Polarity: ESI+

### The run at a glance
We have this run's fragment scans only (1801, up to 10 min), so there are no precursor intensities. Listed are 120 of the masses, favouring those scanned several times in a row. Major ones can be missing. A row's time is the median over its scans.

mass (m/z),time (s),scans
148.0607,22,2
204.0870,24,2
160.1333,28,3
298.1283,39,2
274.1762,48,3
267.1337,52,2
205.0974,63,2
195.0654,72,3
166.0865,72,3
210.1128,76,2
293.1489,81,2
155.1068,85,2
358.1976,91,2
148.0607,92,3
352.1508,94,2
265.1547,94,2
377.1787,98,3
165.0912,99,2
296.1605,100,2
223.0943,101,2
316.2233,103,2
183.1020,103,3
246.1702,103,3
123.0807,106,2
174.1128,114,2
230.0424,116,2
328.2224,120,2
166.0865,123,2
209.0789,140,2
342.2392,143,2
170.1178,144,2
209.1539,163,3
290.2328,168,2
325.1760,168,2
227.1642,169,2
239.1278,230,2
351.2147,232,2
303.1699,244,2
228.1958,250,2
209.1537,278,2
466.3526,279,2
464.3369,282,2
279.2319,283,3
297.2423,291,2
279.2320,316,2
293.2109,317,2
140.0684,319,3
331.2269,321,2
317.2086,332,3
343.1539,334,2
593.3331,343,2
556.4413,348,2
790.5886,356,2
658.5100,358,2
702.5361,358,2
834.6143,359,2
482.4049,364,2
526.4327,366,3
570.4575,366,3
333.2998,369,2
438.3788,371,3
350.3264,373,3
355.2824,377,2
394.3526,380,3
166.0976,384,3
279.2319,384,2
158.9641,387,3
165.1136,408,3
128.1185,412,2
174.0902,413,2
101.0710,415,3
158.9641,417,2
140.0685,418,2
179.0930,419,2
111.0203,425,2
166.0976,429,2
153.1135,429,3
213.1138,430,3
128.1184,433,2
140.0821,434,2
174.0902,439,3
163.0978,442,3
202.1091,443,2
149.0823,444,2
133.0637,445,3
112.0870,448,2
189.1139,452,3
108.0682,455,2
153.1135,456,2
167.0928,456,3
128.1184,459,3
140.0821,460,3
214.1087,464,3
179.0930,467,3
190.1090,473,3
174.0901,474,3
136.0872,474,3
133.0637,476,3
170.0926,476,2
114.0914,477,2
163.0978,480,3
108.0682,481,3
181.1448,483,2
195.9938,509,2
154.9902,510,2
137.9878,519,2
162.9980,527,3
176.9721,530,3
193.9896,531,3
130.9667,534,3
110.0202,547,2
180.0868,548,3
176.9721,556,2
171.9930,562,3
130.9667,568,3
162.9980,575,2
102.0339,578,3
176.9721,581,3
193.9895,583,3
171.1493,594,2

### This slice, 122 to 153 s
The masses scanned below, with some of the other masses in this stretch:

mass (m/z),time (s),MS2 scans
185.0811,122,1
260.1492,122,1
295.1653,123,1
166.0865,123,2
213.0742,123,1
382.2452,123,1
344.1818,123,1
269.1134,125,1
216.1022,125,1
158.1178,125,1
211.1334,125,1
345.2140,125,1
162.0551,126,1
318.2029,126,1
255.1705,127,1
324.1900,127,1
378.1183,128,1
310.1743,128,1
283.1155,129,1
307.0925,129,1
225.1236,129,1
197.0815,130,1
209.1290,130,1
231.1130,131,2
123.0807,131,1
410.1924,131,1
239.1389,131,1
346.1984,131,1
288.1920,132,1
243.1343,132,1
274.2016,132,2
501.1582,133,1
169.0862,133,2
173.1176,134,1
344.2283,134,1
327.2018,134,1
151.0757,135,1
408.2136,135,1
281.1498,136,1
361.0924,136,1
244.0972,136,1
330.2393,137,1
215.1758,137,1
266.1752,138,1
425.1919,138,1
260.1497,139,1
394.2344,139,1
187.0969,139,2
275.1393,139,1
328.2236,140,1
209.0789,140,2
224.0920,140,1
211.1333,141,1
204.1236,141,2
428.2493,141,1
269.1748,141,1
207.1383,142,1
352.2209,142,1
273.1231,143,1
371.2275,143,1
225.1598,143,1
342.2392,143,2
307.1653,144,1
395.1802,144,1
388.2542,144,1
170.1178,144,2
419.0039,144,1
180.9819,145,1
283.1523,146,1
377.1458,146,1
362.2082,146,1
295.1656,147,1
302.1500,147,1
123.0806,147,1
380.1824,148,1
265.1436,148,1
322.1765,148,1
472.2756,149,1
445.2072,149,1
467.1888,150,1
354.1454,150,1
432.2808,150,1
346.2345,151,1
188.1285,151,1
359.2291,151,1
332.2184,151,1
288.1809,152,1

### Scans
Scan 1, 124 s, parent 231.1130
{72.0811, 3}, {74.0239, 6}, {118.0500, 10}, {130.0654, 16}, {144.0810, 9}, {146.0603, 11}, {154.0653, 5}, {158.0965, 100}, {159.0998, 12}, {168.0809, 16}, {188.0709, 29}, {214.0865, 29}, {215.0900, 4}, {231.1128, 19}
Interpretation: [M+H]+, C13H14N2O2, CC1NC(C(=O)O)Cc2c1[nH]c1ccccc21, Tetrahydroharman-3-carboxylic acid [level 2].
Annotated peaks:
- 74.0239 C2H4NO2+ (loss of C11H11N)
- 130.0654 C9H8N+ indolylmethyl (quinolinium)
- 144.0810 C10H10N+ (loss of C3H5NO2)
- 146.0603 C9H8NO+ (loss of C4H7NO)
- 154.0653 C11H8N+ (loss of C2H7NO2)
- 158.0965 C11H12N+ (loss of C2H3NO2)
- 168.0809 C12H10N+ (loss of CH5NO2)
- 188.0709 C11H10NO2+ (loss of C2H5N)
- 214.0865 C13H12NO2+ (loss of NH3)
- 231.1128 precursor

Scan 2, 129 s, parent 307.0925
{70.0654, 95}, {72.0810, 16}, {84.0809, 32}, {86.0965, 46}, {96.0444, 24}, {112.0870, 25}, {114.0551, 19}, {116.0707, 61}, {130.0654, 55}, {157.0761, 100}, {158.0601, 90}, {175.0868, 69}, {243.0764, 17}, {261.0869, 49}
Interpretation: Likely formula C14H14N2O6 ([M+H]+, ion C14H15N2O6+).
Annotated peaks:
- 70.0654 C4H8N+
- 72.0810 C4H10N+
- 84.0809 C5H10N+
- 96.0444 C5H6NO+
- 114.0551 C5H8NO2+ (loss of C9H7NO4)
- 116.0707 C5H10NO2+ (loss of C9H5NO4)
- 130.0654 C9H8N+ (loss of C5H7NO6)
- 157.0761 C10H9N2+ (loss of C4H6O6)
- 158.0601 C10H8NO+ (loss of C4H7NO5)
- 175.0868 C10H11N2O+ (loss of C4H4O5)
- 243.0764 C13H11N2O3+ (loss of CH2O2 + H2O)
- 261.0869 C13H13N2O4+ (loss of CH2O2)

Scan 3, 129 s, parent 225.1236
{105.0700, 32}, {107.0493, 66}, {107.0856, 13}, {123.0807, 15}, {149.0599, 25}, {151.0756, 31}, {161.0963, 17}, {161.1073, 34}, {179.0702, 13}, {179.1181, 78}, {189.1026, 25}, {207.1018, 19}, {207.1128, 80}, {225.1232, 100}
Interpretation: Likely formula C11H16N2O3 ([M+H]+, ion C11H17N2O3+).
Annotated peaks:
- 105.0700 C8H9+ (loss of C3H8N2O3)
- 107.0493 C7H7O+ (loss of C4H10N2O2)
- 107.0856 C8H11+ (loss of C3H6N2O3)
- 123.0807 C8H11O+ (loss of C3H6N2O2)
- 149.0599 C9H9O2+ (loss of C2H8N2O)
- 151.0756 C9H11O2+ (loss of C2H6N2O)
- 161.1073 C10H13N2+ (loss of CH2O2 + H2O)
- 179.0702 C10H11O3+ (loss of CH6N2)
- 179.1181 C10H15N2O+ (loss of CH2O2)
- 189.1026 C11H13N2O+ (loss of 2 H2O)
- 207.1128 C11H15N2O2+ (loss of H2O)
- 225.1232 precursor

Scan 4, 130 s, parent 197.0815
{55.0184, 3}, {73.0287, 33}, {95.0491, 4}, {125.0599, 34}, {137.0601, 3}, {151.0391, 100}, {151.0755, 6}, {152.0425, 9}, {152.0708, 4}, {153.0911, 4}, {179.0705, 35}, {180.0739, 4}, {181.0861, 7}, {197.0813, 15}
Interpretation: Likely formula C10H12O4 ([M+H]+, ion C10H13O4+). Likely class: Organooxygen compounds.
Annotated peaks:
- 73.0287 C3H5O2+ (loss of C7H8O2)
- 125.0599 C7H9O2+ (loss of C3H4O2)
- 151.0391 C8H7O3+ (loss of C2H6O)
- 151.0755 C9H11O2+ (loss of CH2O2)
- 179.0705 C10H11O3+ (loss of H2O)
- 197.0813 precursor
Structure candidates for C10H12O4 [M+H]+, most likely first:
- beta-Hydroxypropiovanillone, COc1cc(C(=O)CCO)ccc1O (0.12)
- none of these (0.88)

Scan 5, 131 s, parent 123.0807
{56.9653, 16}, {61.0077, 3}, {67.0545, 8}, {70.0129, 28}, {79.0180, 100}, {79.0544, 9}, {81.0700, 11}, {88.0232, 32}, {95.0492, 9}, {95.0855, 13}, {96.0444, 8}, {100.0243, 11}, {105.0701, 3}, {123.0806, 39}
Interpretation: Likely formula C8H10O ([M+H]+, ion C8H11O+).
Annotated peaks:
- 67.0545 C5H7+ (loss of C3H4O)
- 79.0180 C5H3O+ (loss of C3H8)
- 79.0544 C6H7+ (loss of C2H4O)
- 81.0700 C6H9+ (loss of C2H2O)
- 95.0492 C6H7O+ (loss of C2H4)
- 95.0855 C7H11+ (loss of CO)
- 123.0806 precursor

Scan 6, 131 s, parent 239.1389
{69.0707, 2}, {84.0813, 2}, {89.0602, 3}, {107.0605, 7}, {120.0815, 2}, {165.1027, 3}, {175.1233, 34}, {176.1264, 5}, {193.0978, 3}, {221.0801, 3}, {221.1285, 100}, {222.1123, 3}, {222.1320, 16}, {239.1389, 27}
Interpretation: Likely formula C12H18N2O3 ([M+H]+, ion C12H19N2O3+).
Annotated peaks:
- 107.0605 C6H7N2+ (loss of C6H12O3)
- 175.1233 C11H15N2+ (loss of CH2O2 + H2O)
- 221.1285 C12H17N2O2+ (loss of H2O)
- 239.1389 precursor

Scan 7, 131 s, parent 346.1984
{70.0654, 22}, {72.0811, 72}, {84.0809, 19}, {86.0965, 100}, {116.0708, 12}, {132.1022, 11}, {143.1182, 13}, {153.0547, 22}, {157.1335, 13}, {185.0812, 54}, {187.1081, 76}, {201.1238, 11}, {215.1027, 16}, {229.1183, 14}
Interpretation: Likely formula C15H27N3O6 ([M+H]+, ion C15H28N3O6+).
Annotated peaks:
- 70.0654 C4H8N+
- 72.0811 C4H10N+
- 84.0809 C5H10N+
- 86.0965 C5H12N+
- 116.0708 C5H10NO2+
- 132.1022 C6H14NO2+
- 143.1182 C7H15N2O+
- 153.0547 C8H9O3+ (loss of C7H19N3O3)
- 157.1335 C8H17N2O+ (loss of C7H11NO5)
- 185.0812 C9H13O4+ (loss of C6H15N3O2)
- 187.1081 C8H15N2O3+ (loss of C7H13NO3)
- 201.1238 C9H17N2O3+ (loss of C6H11NO3)
- 215.1027 C9H15N2O4+ (loss of C6H13NO2)
- 229.1183 C10H17N2O4+ (loss of C5H11NO2)

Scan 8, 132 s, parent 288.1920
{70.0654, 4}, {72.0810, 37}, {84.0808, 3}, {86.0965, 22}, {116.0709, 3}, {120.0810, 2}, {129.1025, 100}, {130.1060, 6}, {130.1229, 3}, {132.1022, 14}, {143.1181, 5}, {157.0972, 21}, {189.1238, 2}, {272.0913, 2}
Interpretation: Level 3: related to the [M+H]+ ion of ValylIsoleucine, CCC(C)C(NC(=O)C(N)C(C)C)C(=O)O, with +C2H3NO (+57.0215 Da). That gives C13H25N3O4 ([M+H]+). The scaffold is a hypothesis.
Annotated peaks:
- 70.0654 C4H8N+
- 72.0810 C4H10N+
- 84.0808 C5H10N+
- 86.0965 C5H12N+
- 116.0709 C5H10NO2+ (loss of C8H16N2O2)
- 129.1025 C6H13N2O+ (loss of C7H13NO3)
- 132.1022 C6H14NO2+ (loss of C7H12N2O2)
- 143.1181 C7H15N2O+ (loss of C6H11NO3)
- 189.1238 C8H17N2O3+ (loss of C5H9NO)

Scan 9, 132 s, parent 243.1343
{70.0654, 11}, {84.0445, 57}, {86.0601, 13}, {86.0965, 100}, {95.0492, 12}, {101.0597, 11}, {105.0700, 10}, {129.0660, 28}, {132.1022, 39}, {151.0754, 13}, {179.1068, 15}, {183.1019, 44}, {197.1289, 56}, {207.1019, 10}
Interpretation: Likely formula C11H18N2O4 ([M+H]+, ion C11H19N2O4+).
Annotated peaks:
- 70.0654 C4H8N+ (loss of C7H11NO4)
- 84.0445 C4H6NO+ (loss of C7H13NO3)
- 86.0601 C4H8NO+ (loss of C7H11NO3)
- 86.0965 C5H12N+ (loss of C6H7NO4)
- 95.0492 C6H7O+ (loss of C5H12N2O3)
- 101.0597 C5H9O2+ (loss of C6H10N2O2)
- 105.0700 C8H9+ (loss of C3H10N2O4)
- 129.0660 C5H9N2O2+ (loss of C6H10O2)
- 132.1022 C6H14NO2+ (loss of C5H5NO2)
- 151.0754 C9H11O2+ (loss of C2H8N2O2)
- 183.1019 C10H15O3+ (loss of CH4N2O)
- 197.1289 C10H17N2O2+ (loss of CH2O2)

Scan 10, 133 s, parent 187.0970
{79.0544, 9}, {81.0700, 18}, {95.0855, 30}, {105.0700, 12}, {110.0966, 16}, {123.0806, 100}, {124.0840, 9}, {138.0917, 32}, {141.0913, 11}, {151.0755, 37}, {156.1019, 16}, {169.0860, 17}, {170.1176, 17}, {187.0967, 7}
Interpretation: Likely formula C9H14O4 ([M+H]+, ion C9H15O4+).
Annotated peaks:
- 79.0544 C6H7+ (loss of C3H8O4)
- 81.0700 C6H9+ (loss of C3H6O4)
- 95.0855 C7H11+ (loss of C2H4O4)
- 105.0700 C8H9+
- 123.0806 C8H11O+ (loss of CH2O2 + H2O)
- 141.0913 C8H13O2+ (loss of CH2O2)
- 151.0755 C9H11O2+ (loss of 2 H2O)
- 169.0860 C9H13O3+ (loss of H2O)
- 187.0967 precursor

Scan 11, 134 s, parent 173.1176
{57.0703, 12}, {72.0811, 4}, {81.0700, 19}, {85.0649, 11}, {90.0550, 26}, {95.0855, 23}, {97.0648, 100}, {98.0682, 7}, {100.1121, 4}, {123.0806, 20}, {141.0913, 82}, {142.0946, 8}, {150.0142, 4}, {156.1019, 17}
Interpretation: Likely formula C9H16O3 ([M+H]+, ion C9H17O3+).
Annotated peaks:
- 57.0703 C4H9+ (loss of C5H8O3)
- 81.0700 C6H9+ (loss of C3H8O3)
- 85.0649 C5H9O+ (loss of C4H8O2)
- 95.0855 C7H11+ (loss of C2H6O3)
- 97.0648 C6H9O+ (loss of C3H8O2)
- 123.0806 C8H11O+
- 141.0913 C8H13O2+ (loss of CH4O)

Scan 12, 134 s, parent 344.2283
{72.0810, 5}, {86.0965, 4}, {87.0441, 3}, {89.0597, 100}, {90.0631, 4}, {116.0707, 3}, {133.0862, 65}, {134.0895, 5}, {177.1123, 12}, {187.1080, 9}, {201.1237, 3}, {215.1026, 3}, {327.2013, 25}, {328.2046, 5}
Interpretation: C14H30O8, seen as [M+NH4]+; assigned to heptaethylene glycol, OCCOCCOCCOCCOCCOCCOCCO.
Annotated peaks:
- 89.0597 C4H9O2+ from *CCOCCO
- 133.0862 C6H13O3+ from *CCOCCOCCO
- 177.1123 C8H17O4+ from *CCOCCOCCOCCO
- 327.2013 C14H31O8+ (loss of NH3)
Structure candidates for C14H30O8 [M+NH4]+, most likely first:
- heptaethylene glycol, OCCOCCOCCOCCOCCOCCOCCO (0.95)
- none of these (0.05)

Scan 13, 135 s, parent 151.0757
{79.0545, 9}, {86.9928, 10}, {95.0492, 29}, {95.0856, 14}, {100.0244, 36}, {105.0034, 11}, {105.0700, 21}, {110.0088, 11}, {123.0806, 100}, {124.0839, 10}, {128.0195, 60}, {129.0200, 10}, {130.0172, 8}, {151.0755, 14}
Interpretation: Elutes with scan 10, and the two masses fit one molecule, C9H14O4, as [M+H]+ there and [M+H-2H2O]+ here. The ion is then C9H11O2+.
Annotated peaks:
- 79.0545 C6H7+ (loss of C3H4O2)
- 95.0492 C6H7O+ (loss of C3H4O)
- 95.0856 C7H11+ (loss of C2O2)
- 105.0700 C8H9+ (loss of CH2O2)
- 123.0806 C8H11O+ (loss of CO)
- 151.0755 precursor

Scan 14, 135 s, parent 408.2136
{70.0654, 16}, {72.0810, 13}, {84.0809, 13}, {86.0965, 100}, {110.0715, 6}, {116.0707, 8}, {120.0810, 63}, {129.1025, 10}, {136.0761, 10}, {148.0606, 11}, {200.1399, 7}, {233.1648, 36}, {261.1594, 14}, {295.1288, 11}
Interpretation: Likely formula C20H29N3O6 ([M+H]+, ion C20H30N3O6+).
Annotated peaks:
- 70.0654 C4H8N+
- 72.0810 C4H10N+
- 84.0809 C5H10N+
- 86.0965 C5H12N+
- 110.0715 C5H8N3+
- 116.0707 C5H10NO2+
- 120.0810 C8H10N+
- 129.1025 C6H13N2O+
- 136.0761 C8H10NO+
- 148.0606 C5H10NO4+
- 200.1399 C9H18N3O2+
- 233.1648 C14H21N2O+ (loss of C6H9NO5)
- 261.1594 C15H21N2O2+ (loss of C5H9NO4)
- 295.1288 C14H19N2O5+ (loss of C6H11NO)
Structure candidates for C20H29N3O6 [M+H]+, most likely first:
- Ile-Phe-Glu, CCC(C)C(N)C(=O)NC(Cc1ccccc1)C(=O)NC(CCC(=O)O)C(=O)O (0.17)
- Leu-Phe-Glu, CC(C)CC(N)C(=O)NC(Cc1ccccc1)C(=O)NC(CCC(=O)O)C(=O)O (0.12)
- none of these (0.71)

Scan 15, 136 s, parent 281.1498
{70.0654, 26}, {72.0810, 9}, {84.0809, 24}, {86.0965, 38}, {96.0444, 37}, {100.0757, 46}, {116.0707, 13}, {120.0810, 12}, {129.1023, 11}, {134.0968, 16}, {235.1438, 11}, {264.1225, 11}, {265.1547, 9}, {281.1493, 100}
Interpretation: Likely formula C14H20N2O4 ([M+H]+, ion C14H21N2O4+).
Annotated peaks:
- 70.0654 C4H8N+
- 72.0810 C4H10N+
- 84.0809 C5H10N+ (loss of C9H11NO4)
- 86.0965 C5H12N+ (loss of C9H9NO4)
- 96.0444 C5H6NO+ (loss of C9H15NO3)
- 100.0757 C5H10NO+ (loss of C9H11NO3)
- 116.0707 C5H10NO2+ (loss of C9H11NO2)
- 120.0810 C8H10N+ (loss of C6H11NO4)
- 129.1023 C6H13N2O+ (loss of C8H8O3)
- 134.0968 C9H12N+ (loss of C5H9NO4)
- 235.1438 C13H19N2O2+ (loss of CH2O2)
- 264.1225 C14H18NO4+ (loss of NH3)
- 281.1493 precursor
Structure candidates for C14H20N2O4 [M+H]+, most likely first:
- NCCCC(NC(Cc1ccccc1)C(=O)O)C(=O)O (0.09)
- 2-(5-aminopentanoylamino)-3-(4-hydroxyphenyl)propanoic acid, NCCCCC(=O)NC(Cc1ccc(O)cc1)C(=O)O (0.08)
- none of these (0.83)

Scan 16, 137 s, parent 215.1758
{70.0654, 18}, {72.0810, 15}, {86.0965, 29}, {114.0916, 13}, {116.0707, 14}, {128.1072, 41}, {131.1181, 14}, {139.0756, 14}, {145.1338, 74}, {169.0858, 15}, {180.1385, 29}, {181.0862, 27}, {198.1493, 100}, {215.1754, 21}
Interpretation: Likely formula C11H22N2O2 ([M+H]+, ion C11H23N2O2+).
Annotated peaks:
- 70.0654 C4H8N+ (loss of C7H15NO2)
- 72.0810 C4H10N+ (loss of C7H13NO2)
- 86.0965 C5H12N+ (loss of C6H11NO2)
- 114.0916 C6H12NO+ (loss of C5H11NO)
- 116.0707 C5H10NO2+ (loss of C6H13N)
- 128.1072 C7H14NO+ (loss of C4H9NO)
- 131.1181 C6H15N2O+ (loss of C5H8O)
- 145.1338 C7H17N2O+ (loss of C4H6O)
- 180.1385 C11H18NO+ (loss of H2O + NH3)
- 198.1493 C11H20NO2+ (loss of NH3)
- 215.1754 precursor
Structure candidates for C11H22N2O2 [M+H]+, most likely first:
- CCCC(=O)NCCCCCNC(C)=O (in silico) (0.11)
- CC(=O)NCCCCCNC(=O)C(C)C (in silico) (0.03)
- none of these (0.86)

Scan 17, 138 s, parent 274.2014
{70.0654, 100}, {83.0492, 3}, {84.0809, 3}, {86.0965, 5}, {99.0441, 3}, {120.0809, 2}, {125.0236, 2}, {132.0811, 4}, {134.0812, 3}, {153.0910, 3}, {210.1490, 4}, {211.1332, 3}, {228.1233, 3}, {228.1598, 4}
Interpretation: Composition C14H28NO4+; not identified further.
Annotated peaks:
- 70.0654 C4H8N+
- 86.0965 C5H12N+ (loss of C9H16O4)
- 228.1598 C12H22NO3+ (loss of C2H6O)

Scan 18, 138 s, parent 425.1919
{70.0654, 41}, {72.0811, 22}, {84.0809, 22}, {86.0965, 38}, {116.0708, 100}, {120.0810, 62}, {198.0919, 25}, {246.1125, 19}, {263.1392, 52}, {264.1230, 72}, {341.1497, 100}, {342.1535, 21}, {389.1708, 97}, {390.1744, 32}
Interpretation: Likely formula C20H28N2O8 ([M+H]+, ion C20H29N2O8+).
Annotated peaks:
- 70.0654 C4H8N+
- 72.0811 C4H10N+
- 84.0809 C5H10N+
- 86.0965 C5H12N+
- 116.0708 C5H10NO2+
- 120.0810 C8H10N+
- 198.0919 C13H12NO+
- 246.1125 C14H16NO3+ (loss of C6H13NO5)
- 263.1392 C14H19N2O3+ (loss of C6H10O5)
- 264.1230 C14H18NO4+ (loss of C6H11NO4)
- 341.1497 C19H21N2O4+
- 389.1708 C20H25N2O6+ (loss of 2 H2O)
Structure candidates for C20H28N2O8 [M+H]+, most likely first:
- O=C(CNC(Cc1ccccc1)C(=O)N1CCCC1C(=O)O)C(O)C(O)C(O)CO (in silico) (0.13)
- O=C(O)C1CCCN1C(=O)C(Cc1ccccc1)NCC1(O)OC(CO)C(O)C1O (in silico) (0.04)
- none of these (0.83)

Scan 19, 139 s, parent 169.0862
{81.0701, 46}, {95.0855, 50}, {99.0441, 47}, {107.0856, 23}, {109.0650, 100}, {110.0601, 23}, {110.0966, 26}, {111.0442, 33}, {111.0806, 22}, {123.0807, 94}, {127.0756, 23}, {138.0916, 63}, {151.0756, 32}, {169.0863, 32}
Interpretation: Likely formula C9H12O3 ([M+H]+, ion C9H13O3+).
Annotated peaks:
- 81.0701 C6H9+ (loss of C3H4O3)
- 95.0855 C7H11+ (loss of C2H2O3)
- 99.0441 C5H7O2+ (loss of C4H6O)
- 107.0856 C8H11+ (loss of CH2O3)
- 109.0650 C7H9O+ (loss of C2H4O2)
- 111.0442 C6H7O2+ (loss of C3H6O)
- 111.0806 C7H11O+ (loss of C2H2O2)
- 123.0807 C8H11O+ (loss of CH2O2)
- 127.0756 C7H11O2+ (loss of C2H2O)
- 151.0756 C9H11O2+ (loss of H2O)
- 169.0863 precursor

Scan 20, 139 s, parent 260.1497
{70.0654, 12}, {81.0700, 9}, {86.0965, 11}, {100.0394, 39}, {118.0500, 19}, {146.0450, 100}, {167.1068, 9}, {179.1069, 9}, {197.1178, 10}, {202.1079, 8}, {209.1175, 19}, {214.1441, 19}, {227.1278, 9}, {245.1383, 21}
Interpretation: Likely formula C12H21NO5 ([M+H]+, ion C12H22NO5+).
Annotated peaks:
- 70.0654 C4H8N+ (loss of C8H14O5)
- 81.0700 C6H9+ (loss of C6H13NO5)
- 86.0965 C5H12N+ (loss of C7H10O5)
- 100.0394 C4H6NO2+ (loss of C8H16O3)
- 118.0500 C4H8NO3+ (loss of C8H14O2)
- 146.0450 C5H8NO4+ (loss of C7H14O)
- 167.1068 C10H15O2+ (loss of C2H7NO3)
- 179.1069 C11H15O2+
- 197.1178 C11H17O3+ (loss of CH5NO2)
- 202.1079 C9H16NO4+ (loss of C3H6O)
- 214.1441 C11H20NO3+ (loss of CH2O2)

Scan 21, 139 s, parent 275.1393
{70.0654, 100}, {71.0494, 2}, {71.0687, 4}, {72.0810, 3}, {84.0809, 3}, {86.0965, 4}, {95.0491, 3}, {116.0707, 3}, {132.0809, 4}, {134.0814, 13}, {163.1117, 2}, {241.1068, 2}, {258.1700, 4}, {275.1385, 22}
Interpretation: Likely formula C15H18N2O3 ([M+H]+, ion C15H19N2O3+).
Annotated peaks:
- 70.0654 C4H8N+
- 86.0965 C5H12N+ (loss of C10H7NO3)
- 134.0814 C5H12NO3+ (loss of C10H7N)
- 275.1385 precursor
Structure candidates for C15H18N2O3 [M+H]+, most likely first:
- O=C(O)C1Cc2ccccc2CN1C(=O)C1CCCN1 (0.32)
- O=C(NC1(C(=O)O)Cc2ccccc2C1)C1CCCN1 (in silico) (0.05)
- O=C(O)C1c2ccccc2CCN1C(=O)C1CCCN1 (0.04)
- none of these (0.59)

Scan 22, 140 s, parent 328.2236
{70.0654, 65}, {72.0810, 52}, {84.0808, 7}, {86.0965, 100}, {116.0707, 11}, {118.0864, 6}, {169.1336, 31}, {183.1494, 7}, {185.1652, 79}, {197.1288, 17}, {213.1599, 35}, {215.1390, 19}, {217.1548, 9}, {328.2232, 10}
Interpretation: Likely formula C16H29N3O4 ([M+H]+, ion C16H30N3O4+).
Annotated peaks:
- 70.0654 C4H8N+
- 72.0810 C4H10N+
- 84.0808 C5H10N+
- 86.0965 C5H12N+
- 116.0707 C5H10NO2+
- 118.0864 C5H12NO2+
- 169.1336 C9H17N2O+ (loss of C7H13NO3)
- 183.1494 C10H19N2O+ (loss of C6H11NO3)
- 185.1652 C10H21N2O+ (loss of C6H9NO3)
- 197.1288 C10H17N2O2+ (loss of C6H13NO2)
- 213.1599 C11H21N2O2+ (loss of C5H9NO2)
- 215.1390 C10H19N2O3+ (loss of C6H11NO)
- 217.1548 C10H21N2O3+ (loss of C6H9NO)
- 328.2232 precursor
Structure candidates for C16H29N3O4 [M+H]+, most likely first:
- Ile-Val-Pro, CCC(C)C(N)C(=O)NC(C(=O)N1CCCC1C(=O)O)C(C)C (0.08)
- Leu-Val-Pro, CC(C)CC(N)C(=O)NC(C(=O)N1CCCC1C(=O)O)C(C)C (0.05)
- none of these (0.87)

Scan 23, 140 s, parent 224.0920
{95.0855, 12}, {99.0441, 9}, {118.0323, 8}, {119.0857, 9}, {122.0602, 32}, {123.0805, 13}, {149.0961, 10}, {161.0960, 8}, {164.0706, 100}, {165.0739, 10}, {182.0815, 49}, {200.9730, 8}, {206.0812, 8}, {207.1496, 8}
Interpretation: Likely formula C11H13NO4 ([M+H]+, ion C11H14NO4+).
Annotated peaks:
- 95.0855 C7H11+ (loss of C4H3NO4)
- 99.0441 C5H7O2+ (loss of C6H7NO2)
- 119.0857 C9H11+ (loss of C2H3NO4)
- 122.0602 C7H8NO+ (loss of C4H6O3)
- 123.0805 C8H11O+ (loss of C3H3NO3)
- 149.0961 C10H13O+ (loss of CHNO3)
- 164.0706 C9H10NO2+ (loss of C2H4O2)
- 182.0815 C9H12NO3+ (loss of C2H2O)
- 206.0812 C11H12NO3+ (loss of H2O)

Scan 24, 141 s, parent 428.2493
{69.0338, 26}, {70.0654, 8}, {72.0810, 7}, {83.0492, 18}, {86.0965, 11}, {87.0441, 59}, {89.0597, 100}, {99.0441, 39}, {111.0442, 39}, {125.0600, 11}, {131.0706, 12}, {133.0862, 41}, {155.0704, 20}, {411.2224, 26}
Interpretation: Composition C18H38NO10+; not identified further.
Annotated peaks:
- 69.0338 C4H5O+
- 83.0492 C5H7O+
- 87.0441 C4H7O2+
- 89.0597 C4H9O2+
- 99.0441 C5H7O2+
- 111.0442 C6H7O2+
- 125.0600 C7H9O2+
- 131.0706 C6H11O3+
- 133.0862 C6H13O3+
- 155.0704 C8H11O3+
- 411.2224 C18H35O10+ (loss of NH3)

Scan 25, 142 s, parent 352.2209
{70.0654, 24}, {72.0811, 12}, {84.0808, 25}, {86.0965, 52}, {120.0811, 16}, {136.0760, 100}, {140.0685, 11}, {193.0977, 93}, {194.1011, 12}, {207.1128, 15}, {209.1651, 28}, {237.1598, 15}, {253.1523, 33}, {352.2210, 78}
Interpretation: Likely formula C16H31N3O4 ([M+Na]+, ion C16H31N3NaO4+).
Annotated peaks:
- 70.0654 C4H8N+
- 72.0811 C4H10N+
- 84.0808 C5H10N+
- 86.0965 C5H12N+
- 120.0811 C8H10N+
- 136.0760 C8H10NO+
- 140.0685 C5H11NNaO2+
- 193.0977 C10H13N2O2+
- 209.1651 C12H21N2O+ (loss of C4H10NNaO3)
- 237.1598 C13H21N2O2+
- 253.1523 C11H22N2NaO3+ (loss of C5H9NO)
- 352.2210 precursor

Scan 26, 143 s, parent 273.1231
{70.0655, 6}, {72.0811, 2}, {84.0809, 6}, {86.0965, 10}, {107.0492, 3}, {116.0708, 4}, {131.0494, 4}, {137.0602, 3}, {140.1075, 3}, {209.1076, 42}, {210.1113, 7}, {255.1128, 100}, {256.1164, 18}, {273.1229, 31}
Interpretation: Likely formula C15H16N2O3 ([M+H]+, ion C15H17N2O3+). Likely class: Carboxylic acids and derivatives.
Annotated peaks:
- 70.0655 C4H8N+
- 84.0809 C5H10N+ (loss of C10H7NO3)
- 86.0965 C5H12N+ (loss of C10H5NO3)
- 116.0708 C5H10NO2+ (loss of C10H7NO)
- 209.1076 C14H13N2+ (loss of CH2O2 + H2O)
- 255.1128 C15H15N2O2+ (loss of H2O)
- 273.1229 precursor

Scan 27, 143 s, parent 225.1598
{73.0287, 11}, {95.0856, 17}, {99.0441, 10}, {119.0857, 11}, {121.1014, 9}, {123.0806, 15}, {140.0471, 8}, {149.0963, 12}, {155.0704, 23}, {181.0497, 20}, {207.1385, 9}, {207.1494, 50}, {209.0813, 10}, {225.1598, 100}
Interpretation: Likely formula C12H20N2O2 ([M+H]+, ion C12H21N2O2+).
Annotated peaks:
- 73.0287 C3H5O2+ (loss of C9H16N2)
- 95.0856 C7H11+ (loss of C5H10N2O2)
- 99.0441 C5H7O2+ (loss of C7H14N2)
- 119.0857 C9H11+ (loss of C3H10N2O2)
- 121.1014 C9H13+ (loss of C3H8N2O2)
- 123.0806 C8H11O+ (loss of C4H10N2O)
- 149.0963 C10H13O+ (loss of C2H8N2O)
- 207.1494 C12H19N2O+ (loss of H2O)
- 225.1598 precursor

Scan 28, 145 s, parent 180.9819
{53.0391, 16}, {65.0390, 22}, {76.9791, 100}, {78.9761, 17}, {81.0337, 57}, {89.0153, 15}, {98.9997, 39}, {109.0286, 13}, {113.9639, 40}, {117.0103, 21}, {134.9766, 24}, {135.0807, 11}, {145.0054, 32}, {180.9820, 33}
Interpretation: Ion formula probably C6H7Cl2O2+.
Annotated peaks:
- 53.0391 C4H5+ (loss of C2H2Cl2O2)
- 65.0390 C5H5+ (loss of CH2Cl2O2)
- 76.9791 C2H2ClO+ (loss of C4H5ClO)
- 81.0337 C5H5O+ (loss of CH2Cl2O)
- 89.0153 C4H6Cl+ (loss of C2HClO2)
- 98.9997 C5H4Cl+ (loss of CH3ClO2)
- 117.0103 C5H6ClO+ (loss of CHClO)
- 134.9766 C5H5Cl2+ (loss of CH2O2)
- 145.0054 C6H6ClO2+ (loss of HCl)
- 180.9820 precursor

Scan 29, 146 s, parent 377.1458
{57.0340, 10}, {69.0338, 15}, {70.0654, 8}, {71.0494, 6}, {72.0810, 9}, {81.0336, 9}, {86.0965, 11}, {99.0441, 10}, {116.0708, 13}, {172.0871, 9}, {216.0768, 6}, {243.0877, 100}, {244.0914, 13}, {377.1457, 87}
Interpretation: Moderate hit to Riboflavin, Cc1cc2nc3c(=O)[nH]c(=O)nc-3n(CC(O)C(O)C(O)CO)c2cc1C; C17H20N4O6 as [M+H]+. The formula is firmer than the structure.
Annotated peaks:
- 57.0340 C3H5O+
- 69.0338 C4H5O+
- 71.0494 C4H7O+
- 81.0336 C5H5O+
- 99.0441 C5H7O2+
- 172.0871 C10H10N3+
- 216.0768 C11H10N3O2+ (loss of C6H11NO4)
- 243.0877 C12H11N4O2+ (loss of C5H10O4)
- 377.1457 precursor

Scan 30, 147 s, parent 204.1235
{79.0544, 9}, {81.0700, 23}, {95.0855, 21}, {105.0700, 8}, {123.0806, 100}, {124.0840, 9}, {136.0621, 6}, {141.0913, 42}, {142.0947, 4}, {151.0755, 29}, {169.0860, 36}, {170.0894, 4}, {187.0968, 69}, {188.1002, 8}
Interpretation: This mass peaks at the same time as that of scan 10, and together they fit one molecule, C9H14O4, as [M+H]+ there and [M+NH4]+ here. So this ion is probably C9H18NO4+.
Annotated peaks:
- 79.0544 C6H7+
- 81.0700 C6H9+ (loss of C3H9NO4)
- 95.0855 C7H11+ (loss of C2H7NO4)
- 105.0700 C8H9+
- 123.0806 C8H11O+
- 141.0913 C8H13O2+ (loss of CH5NO2)
- 151.0755 C9H11O2+ (loss of 2 H2O + NH3)
- 169.0860 C9H13O3+ (loss of H2O + NH3)
- 187.0968 C9H15O4+ (loss of NH3)

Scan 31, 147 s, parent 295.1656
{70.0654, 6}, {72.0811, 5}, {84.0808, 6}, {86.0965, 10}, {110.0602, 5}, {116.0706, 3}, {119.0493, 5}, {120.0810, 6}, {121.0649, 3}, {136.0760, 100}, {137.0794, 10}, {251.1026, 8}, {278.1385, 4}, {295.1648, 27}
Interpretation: Formula C15H22N2O4, ion [M+H]+. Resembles H-Tyr-Leu-OH (C(N)(Cc1ccc(O)cc1)C(=O)NC(CC(C)C)C(=O)O) but not peak for peak; possibly an isomer.
Annotated peaks:
- 70.0654 C4H8N+
- 72.0811 C4H10N+
- 84.0808 C5H10N+
- 86.0965 C5H12N+
- 119.0493 C8H7O+ (loss of C7H16N2O3)
- 120.0810 C8H10N+ (loss of C7H13NO4)
- 121.0649 C8H9O+ (loss of C7H14N2O3)
- 136.0760 C8H10NO+ (loss of C7H13NO3)
- 278.1385 C15H20NO4+ (loss of NH3)
- 295.1648 precursor

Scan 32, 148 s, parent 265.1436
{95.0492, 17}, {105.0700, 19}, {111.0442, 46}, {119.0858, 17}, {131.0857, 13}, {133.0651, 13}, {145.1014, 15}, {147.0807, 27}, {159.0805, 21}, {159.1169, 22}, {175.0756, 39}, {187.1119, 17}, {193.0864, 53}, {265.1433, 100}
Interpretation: The ion is best explained as C15H21O4+.
Annotated peaks:
- 95.0492 C6H7O+ (loss of C9H14O3)
- 105.0700 C8H9+ (loss of C7H12O4)
- 111.0442 C6H7O2+ (loss of C9H14O2)
- 119.0858 C9H11+ (loss of C6H10O4)
- 131.0857 C10H11+ (loss of C5H10O4)
- 133.0651 C9H9O+ (loss of C6H12O3)
- 145.1014 C11H13+ (loss of C4H8O4)
- 147.0807 C10H11O+ (loss of C5H10O3)
- 159.0805 C11H11O+ (loss of C4H10O3)
- 159.1169 C12H15+ (loss of C3H6O4)
- 175.0756 C11H11O2+ (loss of C4H10O2)
- 187.1119 C13H15O+ (loss of C2H6O3)
- 193.0864 C11H13O3+ (loss of C4H8O)
- 265.1433 precursor

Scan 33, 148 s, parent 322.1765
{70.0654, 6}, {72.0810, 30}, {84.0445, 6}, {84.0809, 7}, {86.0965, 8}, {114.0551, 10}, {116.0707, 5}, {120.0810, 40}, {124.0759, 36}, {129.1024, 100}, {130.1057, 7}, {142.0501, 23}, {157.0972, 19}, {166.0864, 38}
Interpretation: Likely formula C16H23N3O4 ([M+H]+, ion C16H24N3O4+).
Annotated peaks:
- 70.0654 C4H8N+
- 72.0810 C4H10N+
- 84.0445 C4H6NO+
- 84.0809 C5H10N+
- 86.0965 C5H12N+
- 114.0551 C5H8NO2+
- 116.0707 C5H10NO2+
- 120.0810 C8H10N+
- 124.0759 C7H10NO+ (loss of C9H14N2O3)
- 129.1024 C6H13N2O+ (loss of C10H11NO3)
- 142.0501 C6H8NO3+ (loss of C10H16N2O)
- 157.0972 C7H13N2O2+ (loss of C9H11NO2)
- 166.0864 C9H12NO2+ (loss of C7H12N2O2)

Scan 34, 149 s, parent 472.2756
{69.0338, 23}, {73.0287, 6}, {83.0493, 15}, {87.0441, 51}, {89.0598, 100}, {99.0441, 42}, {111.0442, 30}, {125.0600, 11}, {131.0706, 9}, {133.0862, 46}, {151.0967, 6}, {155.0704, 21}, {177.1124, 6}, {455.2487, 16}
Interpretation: Likely formula C20H38O11 ([M+NH4]+, ion C20H42NO11+).
Annotated peaks:
- 69.0338 C4H5O+
- 73.0287 C3H5O2+
- 83.0493 C5H7O+
- 87.0441 C4H7O2+
- 89.0598 C4H9O2+
- 99.0441 C5H7O2+
- 111.0442 C6H7O2+
- 125.0600 C7H9O2+
- 131.0706 C6H11O3+
- 133.0862 C6H13O3+
- 151.0967 C6H15O4+
- 155.0704 C8H11O3+
- 177.1124 C8H17O4+
- 455.2487 C20H39O11+ (loss of NH3)
Structure candidates for C20H38O11 [M+NH4]+, most likely first:
- OCCOCCOCCOCCOC1COC2C(OCCOCCOCCO)COC12 (in silico) (0.12)
- OCCOCCOCCOCCOC=COC=COCCOCCOCCOCCO (in silico) (0.03)
- none of these (0.85)

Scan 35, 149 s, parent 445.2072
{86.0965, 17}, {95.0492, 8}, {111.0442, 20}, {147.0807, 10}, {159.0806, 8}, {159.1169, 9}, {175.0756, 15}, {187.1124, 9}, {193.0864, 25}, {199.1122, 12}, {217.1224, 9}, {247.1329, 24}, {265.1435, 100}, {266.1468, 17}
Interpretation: C21H32O10, [M+H]+, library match (level 2). SMILES CC(C=CC1(O)C2(C)COC1(C)CC(OC1OC(CO)C(O)C(O)C1O)C2)=CC(=O)O Regioisomers cannot be ruled out by MS2.
Annotated peaks:
- 95.0492 C6H7O+
- 111.0442 C6H7O2+
- 147.0807 C10H11O+
- 159.0806 C11H11O+
- 159.1169 C12H15+
- 175.0756 C11H11O2+
- 187.1124 C13H15O+
- 193.0864 C11H13O3+
- 199.1122 C14H15O+
- 217.1224 C14H17O2+
- 247.1329 C15H19O3+ (loss of C6H14O7)
- 265.1435 C15H21O4+ (loss of C6H12O6)

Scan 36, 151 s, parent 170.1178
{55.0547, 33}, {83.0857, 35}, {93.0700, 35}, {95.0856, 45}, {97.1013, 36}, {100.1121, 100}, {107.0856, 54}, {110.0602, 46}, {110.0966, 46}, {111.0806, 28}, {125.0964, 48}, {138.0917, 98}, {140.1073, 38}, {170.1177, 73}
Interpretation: Composition C9H16NO2+; not identified further.
Annotated peaks:
- 55.0547 C4H7+ (loss of C5H9NO2)
- 83.0857 C6H11+ (loss of C3H5NO2)
- 93.0700 C7H9+ (loss of C2H7NO2)
- 95.0856 C7H11+ (loss of C2H5NO2)
- 97.1013 C7H13+ (loss of C2H3NO2)
- 100.1121 C6H14N+ (loss of C3H2O2)
- 107.0856 C8H11+ (loss of CH5NO2)
- 110.0602 C6H8NO+ (loss of C3H8O)
- 110.0966 C7H12N+ (loss of C2H4O2)
- 111.0806 C7H11O+ (loss of C2H5NO)
- 125.0964 C8H13O+ (loss of CH3NO)
- 138.0917 C8H12NO+ (loss of CH4O)
- 140.1073 C8H14NO+ (loss of CH2O)
- 170.1177 precursor

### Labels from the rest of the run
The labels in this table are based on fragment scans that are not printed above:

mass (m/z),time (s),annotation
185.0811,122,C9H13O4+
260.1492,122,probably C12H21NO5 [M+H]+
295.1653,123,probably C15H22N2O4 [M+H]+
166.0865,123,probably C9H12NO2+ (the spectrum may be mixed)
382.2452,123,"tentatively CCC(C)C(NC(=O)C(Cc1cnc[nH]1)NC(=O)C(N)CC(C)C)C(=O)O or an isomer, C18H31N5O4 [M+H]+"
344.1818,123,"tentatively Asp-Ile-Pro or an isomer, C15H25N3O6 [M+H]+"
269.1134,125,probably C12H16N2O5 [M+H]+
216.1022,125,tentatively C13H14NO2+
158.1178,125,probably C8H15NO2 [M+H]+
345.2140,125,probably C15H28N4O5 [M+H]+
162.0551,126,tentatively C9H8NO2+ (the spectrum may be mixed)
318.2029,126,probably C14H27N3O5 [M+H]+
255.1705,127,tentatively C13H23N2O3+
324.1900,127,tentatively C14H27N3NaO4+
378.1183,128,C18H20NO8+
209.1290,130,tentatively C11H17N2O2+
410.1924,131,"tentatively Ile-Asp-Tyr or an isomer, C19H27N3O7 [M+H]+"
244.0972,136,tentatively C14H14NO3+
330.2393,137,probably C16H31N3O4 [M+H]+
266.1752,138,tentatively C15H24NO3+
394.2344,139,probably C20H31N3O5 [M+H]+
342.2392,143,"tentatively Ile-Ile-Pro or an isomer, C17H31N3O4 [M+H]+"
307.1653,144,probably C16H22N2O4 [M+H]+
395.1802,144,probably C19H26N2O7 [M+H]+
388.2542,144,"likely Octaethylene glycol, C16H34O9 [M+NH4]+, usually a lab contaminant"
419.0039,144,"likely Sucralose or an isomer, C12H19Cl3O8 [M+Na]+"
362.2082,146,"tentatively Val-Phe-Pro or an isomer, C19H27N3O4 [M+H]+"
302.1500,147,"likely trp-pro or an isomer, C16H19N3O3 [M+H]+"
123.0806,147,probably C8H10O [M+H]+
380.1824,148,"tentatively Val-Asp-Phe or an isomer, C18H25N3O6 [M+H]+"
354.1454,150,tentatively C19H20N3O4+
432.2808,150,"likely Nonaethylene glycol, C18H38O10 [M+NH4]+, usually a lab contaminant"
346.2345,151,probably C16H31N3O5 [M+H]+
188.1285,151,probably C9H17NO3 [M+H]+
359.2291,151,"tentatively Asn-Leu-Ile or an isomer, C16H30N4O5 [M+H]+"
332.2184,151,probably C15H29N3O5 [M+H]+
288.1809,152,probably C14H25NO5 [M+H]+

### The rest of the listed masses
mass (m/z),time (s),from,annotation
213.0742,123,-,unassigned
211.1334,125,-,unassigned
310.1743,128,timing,probably [M+Na]+ of the molecule that gives 288.1920 (C13H25N3O4)
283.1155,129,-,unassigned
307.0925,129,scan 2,probably C14H14N2O6 [M+H]+
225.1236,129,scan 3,probably C11H16N2O3 [M+H]+
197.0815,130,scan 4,probably C10H12O4 [M+H]+
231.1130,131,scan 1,"putatively Tetrahydroharman-3-carboxylic acid, C13H14N2O2 [M+H]+"
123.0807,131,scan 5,probably C8H10O [M+H]+
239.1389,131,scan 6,probably C12H18N2O3 [M+H]+
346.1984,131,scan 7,probably C15H27N3O6 [M+H]+
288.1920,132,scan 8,probably C13H25N3O4 [M+H]+
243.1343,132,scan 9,probably C11H18N2O4 [M+H]+
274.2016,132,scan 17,C14H28NO4+
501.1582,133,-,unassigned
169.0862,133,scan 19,probably C9H12O3 [M+H]+
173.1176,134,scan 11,probably C9H16O3 [M+H]+
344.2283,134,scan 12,"heptaethylene glycol, C14H30O8 [M+NH4]+, usually a lab contaminant"
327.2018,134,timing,"probably [M+H]+ of the molecule that gives 344.2283 (heptaethylene glycol), usually a lab contaminant"
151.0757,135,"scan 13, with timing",probably [M+H-H2O]+ of the molecule that gives 169.0862 (C9H12O3)
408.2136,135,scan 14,probably C20H29N3O6 [M+H]+
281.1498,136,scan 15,probably C14H20N2O4 [M+H]+
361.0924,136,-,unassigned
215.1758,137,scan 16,probably C11H22N2O2 [M+H]+
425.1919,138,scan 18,probably C20H28N2O8 [M+H]+
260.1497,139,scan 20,probably C12H21NO5 [M+H]+
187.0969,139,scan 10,probably C9H14O4 [M+H]+
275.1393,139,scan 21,probably C15H18N2O3 [M+H]+
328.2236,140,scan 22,probably C16H29N3O4 [M+H]+
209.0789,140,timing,probably [M+Na]+ of the molecule that gives 187.0969 (C9H14O4)
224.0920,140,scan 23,probably C11H13NO4 [M+H]+
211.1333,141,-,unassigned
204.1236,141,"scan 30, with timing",probably [M+NH4]+ of the molecule that gives 187.0969 (C9H14O4)
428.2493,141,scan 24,"C18H38NO10+, in a PEG-type series, so probably a contaminant"
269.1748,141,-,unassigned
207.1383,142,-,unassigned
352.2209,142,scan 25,probably C16H31N3O4 [M+Na]+
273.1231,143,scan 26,probably C15H16N2O3 [M+H]+
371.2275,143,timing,"probably [M+H]+ of the molecule that gives 388.2542 (likely Octaethylene glycol), usually a lab contaminant"
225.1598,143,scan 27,probably C12H20N2O2 [M+H]+
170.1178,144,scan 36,C9H16NO2+
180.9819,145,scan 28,tentatively C6H7Cl2O2+
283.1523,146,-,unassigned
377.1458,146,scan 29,"tentatively Riboflavin or an isomer, C17H20N4O6 [M+H]+"
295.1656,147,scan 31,"tentatively H-Tyr-Leu-OH or an isomer, C15H22N2O4 [M+H]+"
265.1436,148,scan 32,C15H21O4+
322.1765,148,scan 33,probably C16H23N3O4 [M+H]+
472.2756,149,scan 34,"probably C20H38O11 [M+NH4]+, in a PEG-type series, so probably a contaminant"
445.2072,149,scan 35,"putatively CC(C=CC1(O)C2(C)COC1(C)CC(OC1OC(CO)C(O)C(O)C1O)C2)=CC(=O)O or an isomer, C21H32O10 [M+H]+"
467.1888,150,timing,probably [M+Na]+ of the molecule that gives 445.2072 (C21H32O10)

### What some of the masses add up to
- At 132 s, 2 masses probably come from one molecule, C13H25N3O4: 288.1920 [M+H]+ and 310.1743 [M+Na]+.
- At 133 s, 2 masses probably come from one molecule, C9H12O3: 169.0862 [M+H]+ and 151.0757 [M+H-H2O]+.
- At 134 s, 2 masses probably come from one molecule, heptaethylene glycol (C14H30O8), usually a lab contaminant: 344.2283 [M+NH4]+ and 327.2018 [M+H]+.
- At 139 s, 3 masses probably come from one molecule, C9H14O4: 187.0969 [M+H]+, 209.0789 [M+Na]+ and 204.1236 [M+NH4]+.
- At 144 s, 2 masses probably come from one molecule, likely Octaethylene glycol (C16H34O9), usually a lab contaminant: 388.2542 [M+NH4]+ and 371.2275 [M+H]+.
- At 149 s, 2 masses probably come from one molecule, putatively CC(C=CC1(O)C2(C)COC1(C)CC(OC1OC(CO)C(O)C(O)C1O)C2)=CC(=O)O or an isomer (C21H32O10): 445.2072 [M+H]+ and 467.1888 [M+Na]+.